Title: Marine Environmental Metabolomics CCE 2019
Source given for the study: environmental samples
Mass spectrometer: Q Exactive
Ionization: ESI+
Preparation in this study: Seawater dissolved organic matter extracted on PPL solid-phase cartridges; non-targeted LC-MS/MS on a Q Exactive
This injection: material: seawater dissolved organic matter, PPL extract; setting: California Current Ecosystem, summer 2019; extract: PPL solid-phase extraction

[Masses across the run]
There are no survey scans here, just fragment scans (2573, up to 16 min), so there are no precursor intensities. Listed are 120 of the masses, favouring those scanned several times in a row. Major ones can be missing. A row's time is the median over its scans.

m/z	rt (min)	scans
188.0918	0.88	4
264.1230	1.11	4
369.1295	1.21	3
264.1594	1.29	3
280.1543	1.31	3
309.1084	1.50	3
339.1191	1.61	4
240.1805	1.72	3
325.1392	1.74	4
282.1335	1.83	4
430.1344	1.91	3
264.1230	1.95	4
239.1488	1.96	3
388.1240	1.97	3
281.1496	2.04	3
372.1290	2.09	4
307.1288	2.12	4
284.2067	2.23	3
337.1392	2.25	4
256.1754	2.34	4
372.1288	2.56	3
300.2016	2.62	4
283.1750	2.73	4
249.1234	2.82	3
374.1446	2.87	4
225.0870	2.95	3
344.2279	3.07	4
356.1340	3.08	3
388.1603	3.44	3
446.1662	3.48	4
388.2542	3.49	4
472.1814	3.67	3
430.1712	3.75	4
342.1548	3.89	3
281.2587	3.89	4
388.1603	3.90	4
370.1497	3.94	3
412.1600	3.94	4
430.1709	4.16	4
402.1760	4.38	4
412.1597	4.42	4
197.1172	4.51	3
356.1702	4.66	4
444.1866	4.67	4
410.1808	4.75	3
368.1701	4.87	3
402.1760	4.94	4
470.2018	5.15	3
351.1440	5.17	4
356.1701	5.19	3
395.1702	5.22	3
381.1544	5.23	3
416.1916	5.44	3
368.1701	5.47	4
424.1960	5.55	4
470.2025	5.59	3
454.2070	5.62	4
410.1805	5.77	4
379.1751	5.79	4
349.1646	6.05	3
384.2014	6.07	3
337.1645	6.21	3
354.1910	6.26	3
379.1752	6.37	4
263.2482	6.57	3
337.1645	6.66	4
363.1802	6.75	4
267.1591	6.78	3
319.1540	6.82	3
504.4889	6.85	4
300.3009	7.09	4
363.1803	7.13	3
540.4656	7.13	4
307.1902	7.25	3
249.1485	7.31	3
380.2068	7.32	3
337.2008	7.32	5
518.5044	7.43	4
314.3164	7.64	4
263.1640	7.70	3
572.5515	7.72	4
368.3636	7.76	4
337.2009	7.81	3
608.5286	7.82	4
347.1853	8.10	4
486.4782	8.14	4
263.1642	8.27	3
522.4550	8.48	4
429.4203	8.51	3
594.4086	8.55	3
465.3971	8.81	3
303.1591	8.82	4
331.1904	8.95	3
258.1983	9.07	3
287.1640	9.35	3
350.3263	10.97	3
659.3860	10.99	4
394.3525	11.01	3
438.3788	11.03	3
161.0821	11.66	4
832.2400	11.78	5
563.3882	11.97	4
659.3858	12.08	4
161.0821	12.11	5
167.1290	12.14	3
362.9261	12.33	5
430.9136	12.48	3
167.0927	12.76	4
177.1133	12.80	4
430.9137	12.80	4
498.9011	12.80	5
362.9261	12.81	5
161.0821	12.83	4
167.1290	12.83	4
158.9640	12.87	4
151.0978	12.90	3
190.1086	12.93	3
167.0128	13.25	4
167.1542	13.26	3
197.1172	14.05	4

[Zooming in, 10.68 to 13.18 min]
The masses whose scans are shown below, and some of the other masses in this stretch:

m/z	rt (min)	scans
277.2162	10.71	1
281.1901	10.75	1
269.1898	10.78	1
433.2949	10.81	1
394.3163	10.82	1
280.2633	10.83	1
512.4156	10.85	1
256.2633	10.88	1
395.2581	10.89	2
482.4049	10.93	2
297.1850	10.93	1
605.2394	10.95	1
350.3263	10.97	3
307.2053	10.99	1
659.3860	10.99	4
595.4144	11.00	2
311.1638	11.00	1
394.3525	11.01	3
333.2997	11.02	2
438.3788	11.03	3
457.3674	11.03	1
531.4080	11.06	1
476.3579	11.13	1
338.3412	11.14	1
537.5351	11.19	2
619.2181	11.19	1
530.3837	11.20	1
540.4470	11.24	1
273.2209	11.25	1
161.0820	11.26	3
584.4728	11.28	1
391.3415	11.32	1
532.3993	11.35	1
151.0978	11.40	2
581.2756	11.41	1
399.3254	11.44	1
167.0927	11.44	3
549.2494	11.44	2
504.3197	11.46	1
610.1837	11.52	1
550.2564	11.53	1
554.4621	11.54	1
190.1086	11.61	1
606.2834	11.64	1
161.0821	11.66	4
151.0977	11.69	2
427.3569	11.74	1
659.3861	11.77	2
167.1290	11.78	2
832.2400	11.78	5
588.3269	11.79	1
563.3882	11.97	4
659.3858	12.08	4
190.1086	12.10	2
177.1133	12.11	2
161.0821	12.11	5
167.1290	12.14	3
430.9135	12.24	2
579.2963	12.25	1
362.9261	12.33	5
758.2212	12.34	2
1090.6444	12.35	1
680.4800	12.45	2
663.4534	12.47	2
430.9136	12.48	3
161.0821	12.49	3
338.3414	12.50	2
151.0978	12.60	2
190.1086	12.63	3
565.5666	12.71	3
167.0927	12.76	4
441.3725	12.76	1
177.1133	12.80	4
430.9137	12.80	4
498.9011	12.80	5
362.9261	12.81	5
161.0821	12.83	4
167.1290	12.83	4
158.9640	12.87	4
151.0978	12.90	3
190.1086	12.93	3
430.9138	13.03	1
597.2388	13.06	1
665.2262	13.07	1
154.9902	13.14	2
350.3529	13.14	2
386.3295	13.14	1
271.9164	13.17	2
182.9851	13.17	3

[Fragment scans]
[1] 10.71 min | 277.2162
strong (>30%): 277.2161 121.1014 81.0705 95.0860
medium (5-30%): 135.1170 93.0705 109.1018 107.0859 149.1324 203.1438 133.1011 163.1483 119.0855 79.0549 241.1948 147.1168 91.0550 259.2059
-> Ion formula C18H29O2+; adduct and structure open. (p = 1.00).
Peak assignments: 79.0549 = C6H7+ (C12H22O2 lost); 81.0705 = C6H9+ (C12H20O2 lost); 91.0550 = C7H7+ (C11H22O2 lost); 93.0705 = C7H9+ (C11H20O2 lost); 95.0860 = C7H11+ (C11H18O2 lost); 107.0859 = C8H11+ (C10H18O2 lost); 109.1018 = C8H13+ (C10H16O2 lost); 119.0855 = C9H11+ (C9H18O2 lost); 135.1170 = C10H15+ (C8H14O2 lost); 147.1168 = C11H15+ (C7H14O2 lost); 149.1324 = C11H17+ (C7H12O2 lost); 163.1483 = C12H19+ (C6H10O2 lost); 203.1438 = C14H19O+ (C4H10O lost); 259.2059 = C18H27O+ (H2O lost); 277.2161 = C18H29O2+ precursor

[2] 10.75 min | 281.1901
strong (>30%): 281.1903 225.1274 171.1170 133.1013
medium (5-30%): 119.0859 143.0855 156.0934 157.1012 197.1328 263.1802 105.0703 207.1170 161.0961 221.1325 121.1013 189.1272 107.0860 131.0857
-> Ion formula C20H25O+; adduct and structure open. (p = 1.00).
Peak assignments: 105.0703 = C8H9+ (C12H16O lost); 107.0860 = C8H11+ (C12H14O lost); 119.0859 = C9H11+ (C11H14O lost); 131.0857 = C10H11+ (C10H14O lost); 143.0855 = C11H11+ (C9H14O lost); 156.0934 = C12H12+•; 157.1012 = C12H13+ (C8H12O lost); 161.0961 = C11H13O+ (C9H12 lost); 171.1170 = C13H15+ (C7H10O lost); 189.1272 = C13H17O+ (C7H8 lost); 197.1328 = C15H17+ (C5H8O lost); 207.1170 = C16H15+ (C4H10O lost); 221.1325 = C17H17+ (C3H8O lost); 225.1274 = C16H17O+ (C4H8 lost); 263.1802 = C20H23+ (H2O lost); 281.1903 = C20H25O+ precursor

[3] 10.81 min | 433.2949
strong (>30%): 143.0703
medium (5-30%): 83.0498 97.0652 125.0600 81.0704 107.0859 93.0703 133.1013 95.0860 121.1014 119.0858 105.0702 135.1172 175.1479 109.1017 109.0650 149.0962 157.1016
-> Ion formula C26H41O5+; adduct and structure open. (p = 1.00).
Peak assignments: 81.0704 = C6H9+; 83.0498 = C5H7O+; 93.0703 = C7H9+; 95.0860 = C7H11+; 97.0652 = C6H9O+; 105.0702 = C8H9+; 107.0859 = C8H11+; 109.0650 = C7H9O+; 109.1017 = C8H13+; 119.0858 = C9H11+; 125.0600 = C7H9O2+; 135.1172 = C10H15+; 143.0703 = C7H11O3+; 149.0962 = C10H13O+; 157.1016 = C12H13+; 175.1479 = C13H19+

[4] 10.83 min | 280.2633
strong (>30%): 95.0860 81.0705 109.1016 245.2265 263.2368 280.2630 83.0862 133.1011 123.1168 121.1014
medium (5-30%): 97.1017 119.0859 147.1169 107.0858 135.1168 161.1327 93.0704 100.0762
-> Ion formula C18H34NO+; adduct and structure open. (p = 0.99).
Peak assignments: 81.0705 = C6H9+ (C12H25NO lost); 83.0862 = C6H11+ (C12H23NO lost); 93.0704 = C7H9+ (C11H25NO lost); 95.0860 = C7H11+ (C11H23NO lost); 97.1017 = C7H13+ (C11H21NO lost); 100.0762 = C5H10NO+ (C13H24 lost); 107.0858 = C8H11+ (C10H23NO lost); 109.1016 = C8H13+ (C10H21NO lost); 119.0859 = C9H11+; 123.1168 = C9H15+ (C9H19NO lost); 135.1168 = C10H15+ (C8H19NO lost); 147.1169 = C11H15+; 245.2265 = C18H29+ (H2O + NH3 lost); 263.2368 = C18H31O+ (NH3 lost); 280.2630 = C18H34NO+ precursor

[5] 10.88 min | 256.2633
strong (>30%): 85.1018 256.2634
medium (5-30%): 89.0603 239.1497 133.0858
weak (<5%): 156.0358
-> Ion formula C16H34NO+; adduct and structure open. (p = 0.99).
Peak assignments: 85.1018 = C6H13+ (C10H21NO lost); 256.2634 = C16H34NO+ precursor

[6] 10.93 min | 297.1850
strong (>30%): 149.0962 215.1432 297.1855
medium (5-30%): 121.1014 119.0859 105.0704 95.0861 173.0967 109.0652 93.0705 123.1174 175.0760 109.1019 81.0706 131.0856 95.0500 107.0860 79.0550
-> Ion formula C20H25O2+; adduct and structure open. (p = 1.00).
Peak assignments: 79.0550 = C6H7+; 81.0706 = C6H9+; 93.0705 = C7H9+; 95.0500 = C6H7O+; 95.0861 = C7H11+; 105.0704 = C8H9+ (C12H16O2 lost); 107.0860 = C8H11+ (C12H14O2 lost); 109.0652 = C7H9O+ (C13H16O lost); 109.1019 = C8H13+ (C12H12O2 lost); 119.0859 = C9H11+ (C11H14O2 lost); 123.1174 = C9H15+ (C11H10O2 lost); 131.0856 = C10H11+ (C10H14O2 lost); 149.0962 = C10H13O+ (C10H12O lost); 173.0967 = C12H13O+ (C8H12O lost); 175.0760 = C11H11O2+ (C9H14 lost); 215.1432 = C15H19O+ (C5H6O lost); 297.1855 = C20H25O2+ precursor

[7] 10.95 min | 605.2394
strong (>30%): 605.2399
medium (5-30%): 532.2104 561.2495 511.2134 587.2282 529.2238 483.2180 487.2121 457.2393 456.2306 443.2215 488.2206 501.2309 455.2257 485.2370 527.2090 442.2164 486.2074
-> Ion C35H33N4O6+, likely [M+H]+ of C35H32N4O6; structure open. (p = 0.95).
Peak assignments: 443.2215 = C27H29N3O3+•; 485.2370 = C34H31NO2+•; 486.2074 = C33H28NO3+ (C2H5N3O3 lost); 501.2309 = C32H29N4O2+ (C3H4O4 lost); 527.2090 = C33H27N4O3+ (C2H6O3 lost); 529.2238 = C33H29N4O3+ (C2H4O3 lost); 605.2399 = C35H33N4O6+ precursor

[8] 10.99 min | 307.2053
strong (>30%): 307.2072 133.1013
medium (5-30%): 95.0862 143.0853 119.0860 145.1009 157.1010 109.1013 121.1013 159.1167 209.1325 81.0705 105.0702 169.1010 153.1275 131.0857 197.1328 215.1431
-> Best ion formula, uncertain: C22H27O+. (p = 0.81).
Peak assignments: 81.0705 = C6H9+; 95.0862 = C7H11+; 105.0702 = C8H9+; 109.1013 = C8H13+ (C14H14O lost); 119.0860 = C9H11+ (C13H16O lost); 131.0857 = C10H11+ (C12H16O lost); 143.0853 = C11H11+ (C11H16O lost); 145.1009 = C11H13+ (C11H14O lost); 153.1275 = C10H17O+ (C12H10 lost); 157.1010 = C12H13+ (C10H14O lost); 159.1167 = C12H15+ (C10H12O lost); 169.1010 = C13H13+ (C9H14O lost); 197.1328 = C15H17+ (C7H10O lost); 209.1325 = C16H17+ (C6H10O lost); 215.1431 = C15H19O+ (C7H8 lost); 307.2072 = C22H27O+ precursor

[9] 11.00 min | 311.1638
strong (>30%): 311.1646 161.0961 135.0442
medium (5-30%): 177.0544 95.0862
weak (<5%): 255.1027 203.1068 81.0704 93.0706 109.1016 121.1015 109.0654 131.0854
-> Avobenzone, COc1ccc(C(=O)CC(=O)c2ccc(C(C)(C)C)cc2)cc1; C20H22O3, [M+H]+. No standard was run. (p = 0.94). Class: Linear 1,3-diarylpropanoids.
Peak assignments: 81.0704 = C6H9+; 93.0706 = C7H9+; 95.0862 = C7H11+; 109.1016 = C8H13+; 135.0442 = C8H7O2+ methylenedioxybenzyl or methoxybenzoyl; 161.0961 = C11H13O+ (piece *C(=O)c1ccc(C(C)(C)C)cc1); 177.0544 = C10H9O3+ (piece *C(=O)CC(=O)c1ccc(OC)cc1); 203.1068 = C13H15O2+ (piece *C(=O)CC(=O)c1ccc(C(C)(C)C)cc1); 255.1027 = C16H15O3+ (piece *c1ccc(C(=O)CC(=O)c2ccc(OC)cc2)cc1); 311.1646 = C20H23O3+ precursor
Candidates for C20H22O3 [M+H]+, with the chance of each: 94% Avobenzone, COc1ccc(C(=O)CC(=O)c2ccc(C(C)(C)C)cc2)cc1; 6% other

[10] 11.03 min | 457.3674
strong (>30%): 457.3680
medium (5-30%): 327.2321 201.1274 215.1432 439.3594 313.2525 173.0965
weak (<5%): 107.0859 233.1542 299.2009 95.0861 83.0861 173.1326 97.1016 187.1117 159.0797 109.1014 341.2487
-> Ion formula C30H49O3+; adduct and structure open. (p = 1.00).
Peak assignments: 83.0861 = C6H11+; 95.0861 = C7H11+; 97.1016 = C7H13+; 107.0859 = C8H11+; 109.1014 = C8H13+; 173.0965 = C12H13O+; 173.1326 = C13H17+; 187.1117 = C13H15O+; 201.1274 = C14H17O+; 215.1432 = C15H19O+; 233.1542 = C15H21O2+; 299.2009 = C20H27O2+ (C10H22O lost); 327.2321 = C22H31O2+ (C8H18O lost); 341.2487 = C23H33O2+ (C7H16O lost); 439.3594 = C30H47O2+ (H2O lost); 457.3680 = C30H49O3+ precursor

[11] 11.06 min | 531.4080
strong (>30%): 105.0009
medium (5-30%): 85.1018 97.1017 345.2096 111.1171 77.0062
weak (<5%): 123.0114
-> Ion C30H59O5S+, likely [M+H]+ of C30H58O5S; structure open. (p = 0.97). Class: Carboxylic acids and derivatives.
Peak assignments: 77.0062 = C2H5OS+; 85.1018 = C6H13+; 97.1017 = C7H13+; 105.0009 = C3H5O2S+; 111.1171 = C8H15+; 345.2096 = C18H33O4S+ (C12H26O lost)
Candidates for C30H58O5S [M+H]+, with the chance of each: 44% Didodecyl 3,3'-sulphinylbispropionate, CCCCCCCCCCCCOC(=O)CC[S+]([O-])CCC(=O)OCCCCCCCCCCCC; 4% CCCCCCCCCCCCOC(=O)CCSCCC(=O)OCCCCCCC(O)CCCCC; 3% CCCCCCCCCCCCOC(=O)CCSCC(O)C(=O)OCCCCCCCCCCCC; 3% CCCCCCCCCCCCOC(=O)CCSCCC(=O)OCCCCCCCCCCCCO (in silico); 46% other

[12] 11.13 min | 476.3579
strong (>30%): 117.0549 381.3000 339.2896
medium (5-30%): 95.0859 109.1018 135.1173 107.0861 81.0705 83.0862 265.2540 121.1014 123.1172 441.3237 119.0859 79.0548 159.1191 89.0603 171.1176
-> Ion C25H50NO7+, likely [M+NH4]+ of C25H46O7; structure open. (p = 0.95).
Peak assignments: 79.0548 = C6H7+; 81.0705 = C6H9+; 83.0862 = C6H11+; 95.0859 = C7H11+; 107.0861 = C8H11+; 109.1018 = C8H13+; 117.0549 = C5H9O3+; 119.0859 = C9H11+; 123.1172 = C9H15+; 135.1173 = C10H15+; 171.1176 = C13H15+; 265.2540 = C18H33O+; 339.2896 = C21H39O3+ (C4H11NO4 lost); 381.3000 = C23H41O4+; 441.3237 = C25H45O6+ (H2O + NH3 lost)
Candidates for C25H46O7 [M+NH4]+, with the chance of each: 9% CCCCCCCCCCCCCCCC(CC(=O)OC(CO)COC(C)=O)OC(C)=O; 91% other

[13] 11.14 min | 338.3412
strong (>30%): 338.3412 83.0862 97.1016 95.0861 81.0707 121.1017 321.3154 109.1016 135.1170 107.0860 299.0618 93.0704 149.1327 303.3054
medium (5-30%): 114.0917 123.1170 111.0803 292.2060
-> Ion C22H44NO+, likely [M+H]+ of C22H43NO; structure open. (p = 0.96). Class: Fatty Acyls.
Peak assignments: 81.0707 = C6H9+; 83.0862 = C6H11+; 93.0704 = C7H9+; 95.0861 = C7H11+; 97.1016 = C7H13+; 107.0860 = C8H11+; 109.1016 = C8H13+; 111.0803 = C7H11O+; 114.0917 = C6H12NO+; 123.1170 = C9H15+; 135.1170 = C10H15+; 149.1327 = C11H17+; 303.3054 = C22H39+ (H2O + NH3 lost); 321.3154 = C22H41O+ (NH3 lost); 338.3412 = C22H44NO+ precursor

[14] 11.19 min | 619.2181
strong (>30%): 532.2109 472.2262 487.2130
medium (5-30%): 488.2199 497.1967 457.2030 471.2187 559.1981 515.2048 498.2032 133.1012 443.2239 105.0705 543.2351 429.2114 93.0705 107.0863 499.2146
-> Neutral losses: C2H4O2 to 559.1981. Small ions: 107.0863 C8H11+, 105.0705 C8H9+, 93.0705 C7H9+. No formula scored well. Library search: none.

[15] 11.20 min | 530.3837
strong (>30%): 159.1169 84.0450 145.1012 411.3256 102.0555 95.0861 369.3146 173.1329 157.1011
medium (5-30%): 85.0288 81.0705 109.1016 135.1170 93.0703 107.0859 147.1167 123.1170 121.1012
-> Ion C32H52NO5+, likely [M+H]+ of C32H51NO5; structure open. (p = 0.88).
Peak assignments: 81.0705 = C6H9+; 84.0450 = C4H6NO+; 85.0288 = C4H5O2+; 93.0703 = C7H9+; 95.0861 = C7H11+; 102.0555 = C4H8NO2+; 107.0859 = C8H11+; 109.1016 = C8H13+; 123.1170 = C9H15+; 135.1170 = C10H15+; 145.1012 = C11H13+; 147.1167 = C11H15+; 157.1011 = C12H13+; 159.1169 = C12H15+; 173.1329 = C13H17+

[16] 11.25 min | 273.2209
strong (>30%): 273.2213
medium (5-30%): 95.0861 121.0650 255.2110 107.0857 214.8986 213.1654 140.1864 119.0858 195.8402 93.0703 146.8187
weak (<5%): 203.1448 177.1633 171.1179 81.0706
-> Ion formula C19H29O+; adduct and structure open. (p = 0.96).
Peak assignments: 81.0706 = C6H9+ (C13H20O lost); 93.0703 = C7H9+ (C12H20O lost); 95.0861 = C7H11+ (C12H18O lost); 107.0857 = C8H11+ (C11H18O lost); 119.0858 = C9H11+ (C10H18O lost); 121.0650 = C8H9O+ (C11H20 lost); 171.1179 = C13H15+ (C6H14O lost); 213.1654 = C16H21+ (C3H8O lost); 255.2110 = C19H27+ (H2O lost); 273.2213 = C19H29O+ precursor

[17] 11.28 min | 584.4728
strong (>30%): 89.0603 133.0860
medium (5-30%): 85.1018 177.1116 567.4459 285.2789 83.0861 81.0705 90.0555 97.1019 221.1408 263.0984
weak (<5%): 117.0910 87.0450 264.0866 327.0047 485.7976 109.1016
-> Ion formula C30H66NO9+; adduct and structure open. (p = 1.00). Class: Organooxygen compounds.
Peak assignments: 81.0705 = C6H9+; 83.0861 = C6H11+; 85.1018 = C6H13+; 87.0450 = C4H7O2+; 89.0603 = C4H9O2+; 97.1019 = C7H13+; 109.1016 = C8H13+; 117.0910 = C6H13O2+; 285.2789 = C18H37O2+

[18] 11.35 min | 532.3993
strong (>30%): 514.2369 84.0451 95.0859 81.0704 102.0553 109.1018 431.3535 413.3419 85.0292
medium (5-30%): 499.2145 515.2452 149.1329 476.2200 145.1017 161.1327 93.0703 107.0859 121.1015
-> Ion formula C32H54NO5+; adduct and structure open. (p = 1.00).
Peak assignments: 81.0704 = C6H9+; 84.0451 = C4H6NO+; 85.0292 = C4H5O2+; 93.0703 = C7H9+; 95.0859 = C7H11+; 102.0553 = C4H8NO2+; 107.0859 = C8H11+; 109.1018 = C8H13+; 145.1017 = C11H13+; 149.1329 = C11H17+; 161.1327 = C12H17+; 413.3419 = C28H45O2+ (C4H9NO3 lost); 431.3535 = C28H47O3+ (C4H7NO2 lost)

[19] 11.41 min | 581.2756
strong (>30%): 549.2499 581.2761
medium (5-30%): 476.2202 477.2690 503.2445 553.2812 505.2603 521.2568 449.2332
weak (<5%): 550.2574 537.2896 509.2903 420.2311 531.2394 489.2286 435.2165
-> Ion C34H37N4O5+, likely [M+H]+ of C34H36N4O5; structure open. (p = 0.96).
Peak assignments: 449.2332 = C28H33O5+ (C6H4N4 lost); 476.2202 = C27H30N3O5+ (C7H7N lost); 477.2690 = C33H35NO2+•; 503.2445 = C32H31N4O2+ (C2H6O3 lost); 505.2603 = C32H33N4O2+ (C2H4O3 lost); 521.2568 = C32H33N4O3+ (C2H4O2 lost); 549.2499 = C33H33N4O4+ (CH4O lost); 553.2812 = C33H37N4O4+ (CO lost); 581.2761 = C34H37N4O5+ precursor
Candidates for C34H36N4O5 [M+H]+, with the chance of each: 33% C=CC1=C(C)c2cc3nc(c4c5[nH]c(cc6[nH]c(cc1n2)C(C)C6CC)c(C)c5C(=O)OC4=O)C(CCC(=O)OC)C3C; 67% other

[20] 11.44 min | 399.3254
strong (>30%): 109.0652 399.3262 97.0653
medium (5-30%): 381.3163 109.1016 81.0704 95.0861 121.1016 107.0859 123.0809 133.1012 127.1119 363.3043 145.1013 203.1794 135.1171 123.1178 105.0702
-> Ion C27H43O2+, likely [M+H]+ of C27H42O2; structure open. (p = 0.93). Class: Steroids and steroid derivatives.
Peak assignments: 81.0704 = C6H9+; 95.0861 = C7H11+; 97.0653 = C6H9O+; 105.0702 = C8H9+; 107.0859 = C8H11+; 109.0652 = C7H9O+; 109.1016 = C8H13+; 123.0809 = C8H11O+; 123.1178 = C9H15+; 127.1119 = C8H15O+; 135.1171 = C10H15+; 145.1013 = C11H13+; 203.1794 = C15H23+ (C12H20O2 lost); 381.3163 = C27H41O+ (H2O lost); 399.3262 = C27H43O2+ precursor
Candidates for C27H42O2 [M+H]+, with the chance of each: 13% 3-oxocholest-4-en-26-al, CC(C=O)CCCC(C)C1CCC2C3CCC4=CC(=O)CCC4(C)C3CCC12C; 7% Cholest-4-ene-3,24-dione, CC(C)C(=O)CCC(C)C1CCC2C3CCC4=CC(=O)CCC4(C)C3CCC12C; 4% C=CC(C)(C)C(O)C(C)C1CCC2C3CCC4=CC(=O)CCC4(C)C3CCC12C; 4% C=CC(C)CC(O)C(C)C1CCC2C3CCC4=CC(=O)CCC4(C)C3CCC12C; 72% other

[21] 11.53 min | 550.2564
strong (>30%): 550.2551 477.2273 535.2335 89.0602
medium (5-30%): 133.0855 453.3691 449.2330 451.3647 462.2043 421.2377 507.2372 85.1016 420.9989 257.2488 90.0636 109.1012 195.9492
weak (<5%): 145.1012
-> Small ions: 145.1012 C11H13+, 109.1012 C8H13+, 89.0602 C4H9O2+, 85.1016 C6H13+. No formula scored well. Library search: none.

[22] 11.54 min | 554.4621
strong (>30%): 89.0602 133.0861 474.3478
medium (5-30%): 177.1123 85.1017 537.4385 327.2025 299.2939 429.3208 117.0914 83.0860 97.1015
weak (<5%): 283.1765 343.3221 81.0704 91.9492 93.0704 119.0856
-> Ion C29H64NO8+, likely [M+NH4]+ of C29H60O8; structure open. (p = 0.95). Class: Organooxygen compounds.
Peak assignments: 81.0704 = C6H9+; 83.0860 = C6H11+; 85.1017 = C6H13+; 97.1015 = C7H13+; 117.0914 = C6H13O2+; 283.1765 = C12H27O7+; 327.2025 = C14H31O8+; 537.4385 = C29H61O8+ (NH3 lost)
Candidates for C29H60O8 [M+NH4]+, with the chance of each: 48% CCCCCCCCCCCCCCCOCCOCCOCCOCCOCCOCCOCCO; 52% other

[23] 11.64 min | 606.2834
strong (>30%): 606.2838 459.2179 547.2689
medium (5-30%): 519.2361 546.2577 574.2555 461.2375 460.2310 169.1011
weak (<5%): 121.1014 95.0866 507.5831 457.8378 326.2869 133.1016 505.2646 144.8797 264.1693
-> No formula scored well. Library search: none.

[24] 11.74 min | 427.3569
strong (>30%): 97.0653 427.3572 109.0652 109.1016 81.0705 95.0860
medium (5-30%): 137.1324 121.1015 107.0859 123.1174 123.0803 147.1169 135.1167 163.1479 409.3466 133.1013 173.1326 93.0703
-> Ion C29H47O2+, likely [M+H]+ of C29H46O2; structure open. (p = 0.98).
Peak assignments: 81.0705 = C6H9+; 93.0703 = C7H9+; 95.0860 = C7H11+; 97.0653 = C6H9O+; 107.0859 = C8H11+; 109.0652 = C7H9O+; 109.1016 = C8H13+; 123.0803 = C8H11O+; 123.1174 = C9H15+; 135.1167 = C10H15+; 137.1324 = C10H17+; 147.1169 = C11H15+; 163.1479 = C12H19+; 173.1326 = C13H17+; 409.3466 = C29H45O+ (H2O lost); 427.3572 = C29H47O2+ precursor
Candidates for C29H46O2 [M+H]+, with the chance of each: 7% CCC(C=CC(C)C1CCC2C3CCC4=CC(=O)CCC4(C)C3CCC12C)C(C)CO; 4% C=CC(O)(CCC(C)C1CCC2C3CCC4=CC(=O)CCC4(C)C3CCC12C)C(C)C; 89% other

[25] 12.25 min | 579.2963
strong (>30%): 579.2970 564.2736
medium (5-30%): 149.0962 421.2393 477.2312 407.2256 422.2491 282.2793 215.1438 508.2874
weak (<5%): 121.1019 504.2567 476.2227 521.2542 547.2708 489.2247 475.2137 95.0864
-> Ion C35H39N4O4+, likely [M+H]+ of C35H38N4O4; structure open. (p = 0.92).
Peak assignments: 95.0864 = C7H11+; 149.0962 = C10H13O+; 215.1438 = C15H19O+; 407.2256 = C29H29NO+•; 422.2491 = C30H32NO+ (C5H7N3O3 lost); 475.2137 = C30H27N4O2+ (C5H12O2 lost); 476.2227 = C32H30NO3+ (C3H9N3O lost); 508.2874 = C34H38NO3+ (CHN3O lost); 547.2708 = C34H35N4O3+ (CH4O lost); 564.2736 = C34H36N4O4+•; 579.2970 = C35H39N4O4+ precursor
Candidates for C35H38N4O4 [M+H]+, with the chance of each: 12% CCC1=C(C)C2=NC1=CC1=C(C)C3=C(O)CC(=C4NC(=C(C)C5=NC(=C2)C(C(C)=O)=C5C)C(C)C4CCC(=O)OC)C3=N1; 6% CCC(O)=C1C2=NC(=C1C)C=C1NC(=C3CC(=O)C4=C(C)C(=CC5=NC(=C2)C(C)=C5CC)N=C34)C(CCC(=O)OC)C1C; 82% other

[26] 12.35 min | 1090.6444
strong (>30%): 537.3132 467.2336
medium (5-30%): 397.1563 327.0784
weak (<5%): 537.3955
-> Best ion formula, uncertain: C66H94NO8P2+. Another ion of the same compound would help confirm this. Much of the strong signal is not assigned to this ion.

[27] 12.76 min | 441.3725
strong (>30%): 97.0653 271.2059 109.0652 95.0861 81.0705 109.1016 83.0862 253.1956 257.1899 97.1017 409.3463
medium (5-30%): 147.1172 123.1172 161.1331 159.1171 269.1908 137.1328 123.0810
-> Ion formula C30H49O2+; adduct and structure open. (p = 0.99).
Peak assignments: 81.0705 = C6H9+; 83.0862 = C6H11+; 95.0861 = C7H11+; 97.0653 = C6H9O+; 97.1017 = C7H13+; 109.0652 = C7H9O+; 109.1016 = C8H13+; 123.0810 = C8H11O+; 123.1172 = C9H15+; 137.1328 = C10H17+; 147.1172 = C11H15+; 159.1171 = C12H15+; 161.1331 = C12H17+; 253.1956 = C19H25+ (C11H24O2 lost); 257.1899 = C18H25O+ (C12H24O lost); 269.1908 = C19H25O+ (C11H24O lost); 271.2059 = C19H27O+ (C11H22O lost)

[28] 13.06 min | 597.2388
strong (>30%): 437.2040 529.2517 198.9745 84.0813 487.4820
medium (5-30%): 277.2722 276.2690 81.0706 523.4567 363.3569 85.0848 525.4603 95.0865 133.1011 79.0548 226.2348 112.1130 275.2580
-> Small ions: 84.0813 C5H10N+, 79.0548 C6H7+. No formula scored well. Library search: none.

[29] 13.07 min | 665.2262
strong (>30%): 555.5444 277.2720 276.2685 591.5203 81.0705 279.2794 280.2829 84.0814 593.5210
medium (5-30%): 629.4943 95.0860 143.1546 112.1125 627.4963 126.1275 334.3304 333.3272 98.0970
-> Small ions: 143.1546 C8H19N2+, 112.1125 C7H14N+, 98.0970 C6H12N+, 95.0860 C7H11+, 84.0814 C5H10N+, 81.0705 C6H9+. No formula scored well. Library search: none.

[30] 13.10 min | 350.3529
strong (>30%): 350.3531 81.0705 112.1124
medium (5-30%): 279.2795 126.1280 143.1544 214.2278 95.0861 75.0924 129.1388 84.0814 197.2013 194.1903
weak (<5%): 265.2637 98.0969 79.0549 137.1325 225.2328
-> Ion formula C22H44N3+; adduct and structure open. (p = 0.99). Class: Organonitrogen compounds.
Peak assignments: 75.0924 = C3H11N2+; 79.0549 = C6H7+; 81.0705 = C6H9+; 84.0814 = C5H10N+; 95.0861 = C7H11+; 98.0969 = C6H12N+; 112.1124 = C7H14N+; 126.1280 = C8H16N+; 129.1388 = C7H17N2+; 137.1325 = C10H17+; 143.1544 = C8H19N2+; 194.1903 = C13H24N+ (C9H20N2 lost); 197.2013 = C12H25N2+ (C10H19N lost); 214.2278 = C12H28N3+ (C10H16 lost); 225.2328 = C14H29N2+ (C8H15N lost); 265.2637 = C17H33N2+ (C5H11N lost); 279.2795 = C18H35N2+ (C4H9N lost); 350.3531 = C22H44N3+ precursor

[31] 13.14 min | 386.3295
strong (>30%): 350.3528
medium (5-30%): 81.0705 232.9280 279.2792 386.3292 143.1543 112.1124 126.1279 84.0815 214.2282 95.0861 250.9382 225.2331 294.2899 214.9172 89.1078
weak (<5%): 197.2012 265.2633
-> Neutral losses: HCl to 350.3528. Small ions: 143.1543 C8H19N2+, 126.1279 C8H16N+, 112.1124 C7H14N+, 95.0861 C7H11+, 89.1078 C4H13N2+, 84.0815 C5H10N+, 81.0705 C6H9+. No formula scored well. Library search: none.

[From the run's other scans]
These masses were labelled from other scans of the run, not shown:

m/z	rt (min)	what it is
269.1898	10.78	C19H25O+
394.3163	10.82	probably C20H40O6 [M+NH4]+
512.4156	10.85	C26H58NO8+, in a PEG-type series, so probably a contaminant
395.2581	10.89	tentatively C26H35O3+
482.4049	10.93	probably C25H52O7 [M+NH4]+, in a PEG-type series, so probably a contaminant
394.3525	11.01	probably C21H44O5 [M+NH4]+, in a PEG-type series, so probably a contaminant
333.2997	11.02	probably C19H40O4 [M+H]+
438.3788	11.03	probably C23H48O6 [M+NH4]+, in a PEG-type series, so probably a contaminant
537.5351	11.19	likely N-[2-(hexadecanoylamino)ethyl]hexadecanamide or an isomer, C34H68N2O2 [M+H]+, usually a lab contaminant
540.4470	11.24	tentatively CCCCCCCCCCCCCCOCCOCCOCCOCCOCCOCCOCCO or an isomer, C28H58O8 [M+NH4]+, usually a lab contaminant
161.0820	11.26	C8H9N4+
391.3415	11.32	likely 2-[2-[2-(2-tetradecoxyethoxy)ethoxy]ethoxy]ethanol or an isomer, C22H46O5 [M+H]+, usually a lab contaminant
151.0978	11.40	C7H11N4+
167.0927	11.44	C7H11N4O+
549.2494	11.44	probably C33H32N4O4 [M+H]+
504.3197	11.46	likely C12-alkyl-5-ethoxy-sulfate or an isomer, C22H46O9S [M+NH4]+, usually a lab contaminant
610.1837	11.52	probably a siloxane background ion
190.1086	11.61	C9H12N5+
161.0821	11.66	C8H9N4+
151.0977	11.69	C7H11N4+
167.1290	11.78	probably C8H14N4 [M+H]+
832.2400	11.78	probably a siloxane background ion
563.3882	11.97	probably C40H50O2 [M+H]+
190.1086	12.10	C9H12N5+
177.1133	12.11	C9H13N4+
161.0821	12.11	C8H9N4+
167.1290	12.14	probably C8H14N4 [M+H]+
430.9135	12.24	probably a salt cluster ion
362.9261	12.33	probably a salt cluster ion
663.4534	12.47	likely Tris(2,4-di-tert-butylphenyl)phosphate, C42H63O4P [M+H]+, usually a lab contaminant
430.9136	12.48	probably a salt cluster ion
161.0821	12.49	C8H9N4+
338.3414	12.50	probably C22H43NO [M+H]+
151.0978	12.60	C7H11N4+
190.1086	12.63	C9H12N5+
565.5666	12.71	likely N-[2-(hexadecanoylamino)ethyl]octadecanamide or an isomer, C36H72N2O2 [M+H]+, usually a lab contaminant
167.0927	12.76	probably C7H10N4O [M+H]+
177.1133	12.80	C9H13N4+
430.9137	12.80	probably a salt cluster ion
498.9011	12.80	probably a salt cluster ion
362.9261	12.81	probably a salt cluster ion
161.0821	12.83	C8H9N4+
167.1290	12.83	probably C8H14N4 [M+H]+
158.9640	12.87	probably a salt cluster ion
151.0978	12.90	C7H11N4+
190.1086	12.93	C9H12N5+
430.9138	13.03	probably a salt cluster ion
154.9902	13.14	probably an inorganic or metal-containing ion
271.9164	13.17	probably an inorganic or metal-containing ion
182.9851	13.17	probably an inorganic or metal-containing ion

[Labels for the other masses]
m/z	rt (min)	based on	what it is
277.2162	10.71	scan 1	C18H29O2+
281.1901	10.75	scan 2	C20H25O+
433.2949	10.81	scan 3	C26H41O5+
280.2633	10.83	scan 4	C18H34NO+
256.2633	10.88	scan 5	C16H34NO+
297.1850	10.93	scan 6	C20H25O2+
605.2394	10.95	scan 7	probably C35H32N4O6 [M+H]+
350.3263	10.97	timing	probably [M+NH4]+ of the molecule that gives 333.2997 (C19H40O4)
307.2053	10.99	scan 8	tentatively C22H27O+
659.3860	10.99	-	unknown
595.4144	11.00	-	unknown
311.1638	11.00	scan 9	Avobenzone, C20H22O3 [M+H]+
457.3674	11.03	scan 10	C30H49O3+
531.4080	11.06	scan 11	probably C30H58O5S [M+H]+
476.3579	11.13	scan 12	probably C25H46O7 [M+NH4]+
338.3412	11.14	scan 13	probably C22H43NO [M+H]+
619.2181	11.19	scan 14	unknown
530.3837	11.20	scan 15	probably C32H51NO5 [M+H]+
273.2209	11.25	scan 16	C19H29O+
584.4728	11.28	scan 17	C30H66NO9+, in a PEG-type series, so probably a contaminant
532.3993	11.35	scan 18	C32H54NO5+
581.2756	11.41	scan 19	probably C34H36N4O5 [M+H]+
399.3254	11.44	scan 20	probably C27H42O2 [M+H]+
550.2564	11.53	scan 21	unknown
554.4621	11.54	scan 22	probably C29H60O8 [M+NH4]+, in a PEG-type series, so probably a contaminant
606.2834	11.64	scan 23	unknown
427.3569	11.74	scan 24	probably C29H46O2 [M+H]+
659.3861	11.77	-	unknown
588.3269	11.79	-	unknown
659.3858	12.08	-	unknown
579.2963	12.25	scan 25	probably C35H38N4O4 [M+H]+
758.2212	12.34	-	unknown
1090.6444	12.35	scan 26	tentatively C66H94NO8P2+ (the spectrum may be mixed)
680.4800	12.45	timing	probably [M+NH4]+ of the molecule that gives 663.4534 (likely Tris(2,4-di-tert-butylphenyl)phosphate), usually a lab contaminant
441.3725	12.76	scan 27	C30H49O2+
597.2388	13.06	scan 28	unknown
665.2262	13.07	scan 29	unknown
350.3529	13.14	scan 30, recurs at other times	C22H44N3+ (perhaps background, or a peak's tail)
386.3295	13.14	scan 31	unknown

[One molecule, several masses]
- At 11.02 min, 2 masses probably come from one molecule, C19H40O4: 333.2997 [M+H]+ and 350.3263 [M+NH4]+.
- At 12.47 min, 2 masses probably come from one molecule, likely Tris(2,4-di-tert-butylphenyl)phosphate (C42H63O4P), usually a lab contaminant: 663.4534 [M+H]+ and 680.4800 [M+NH4]+.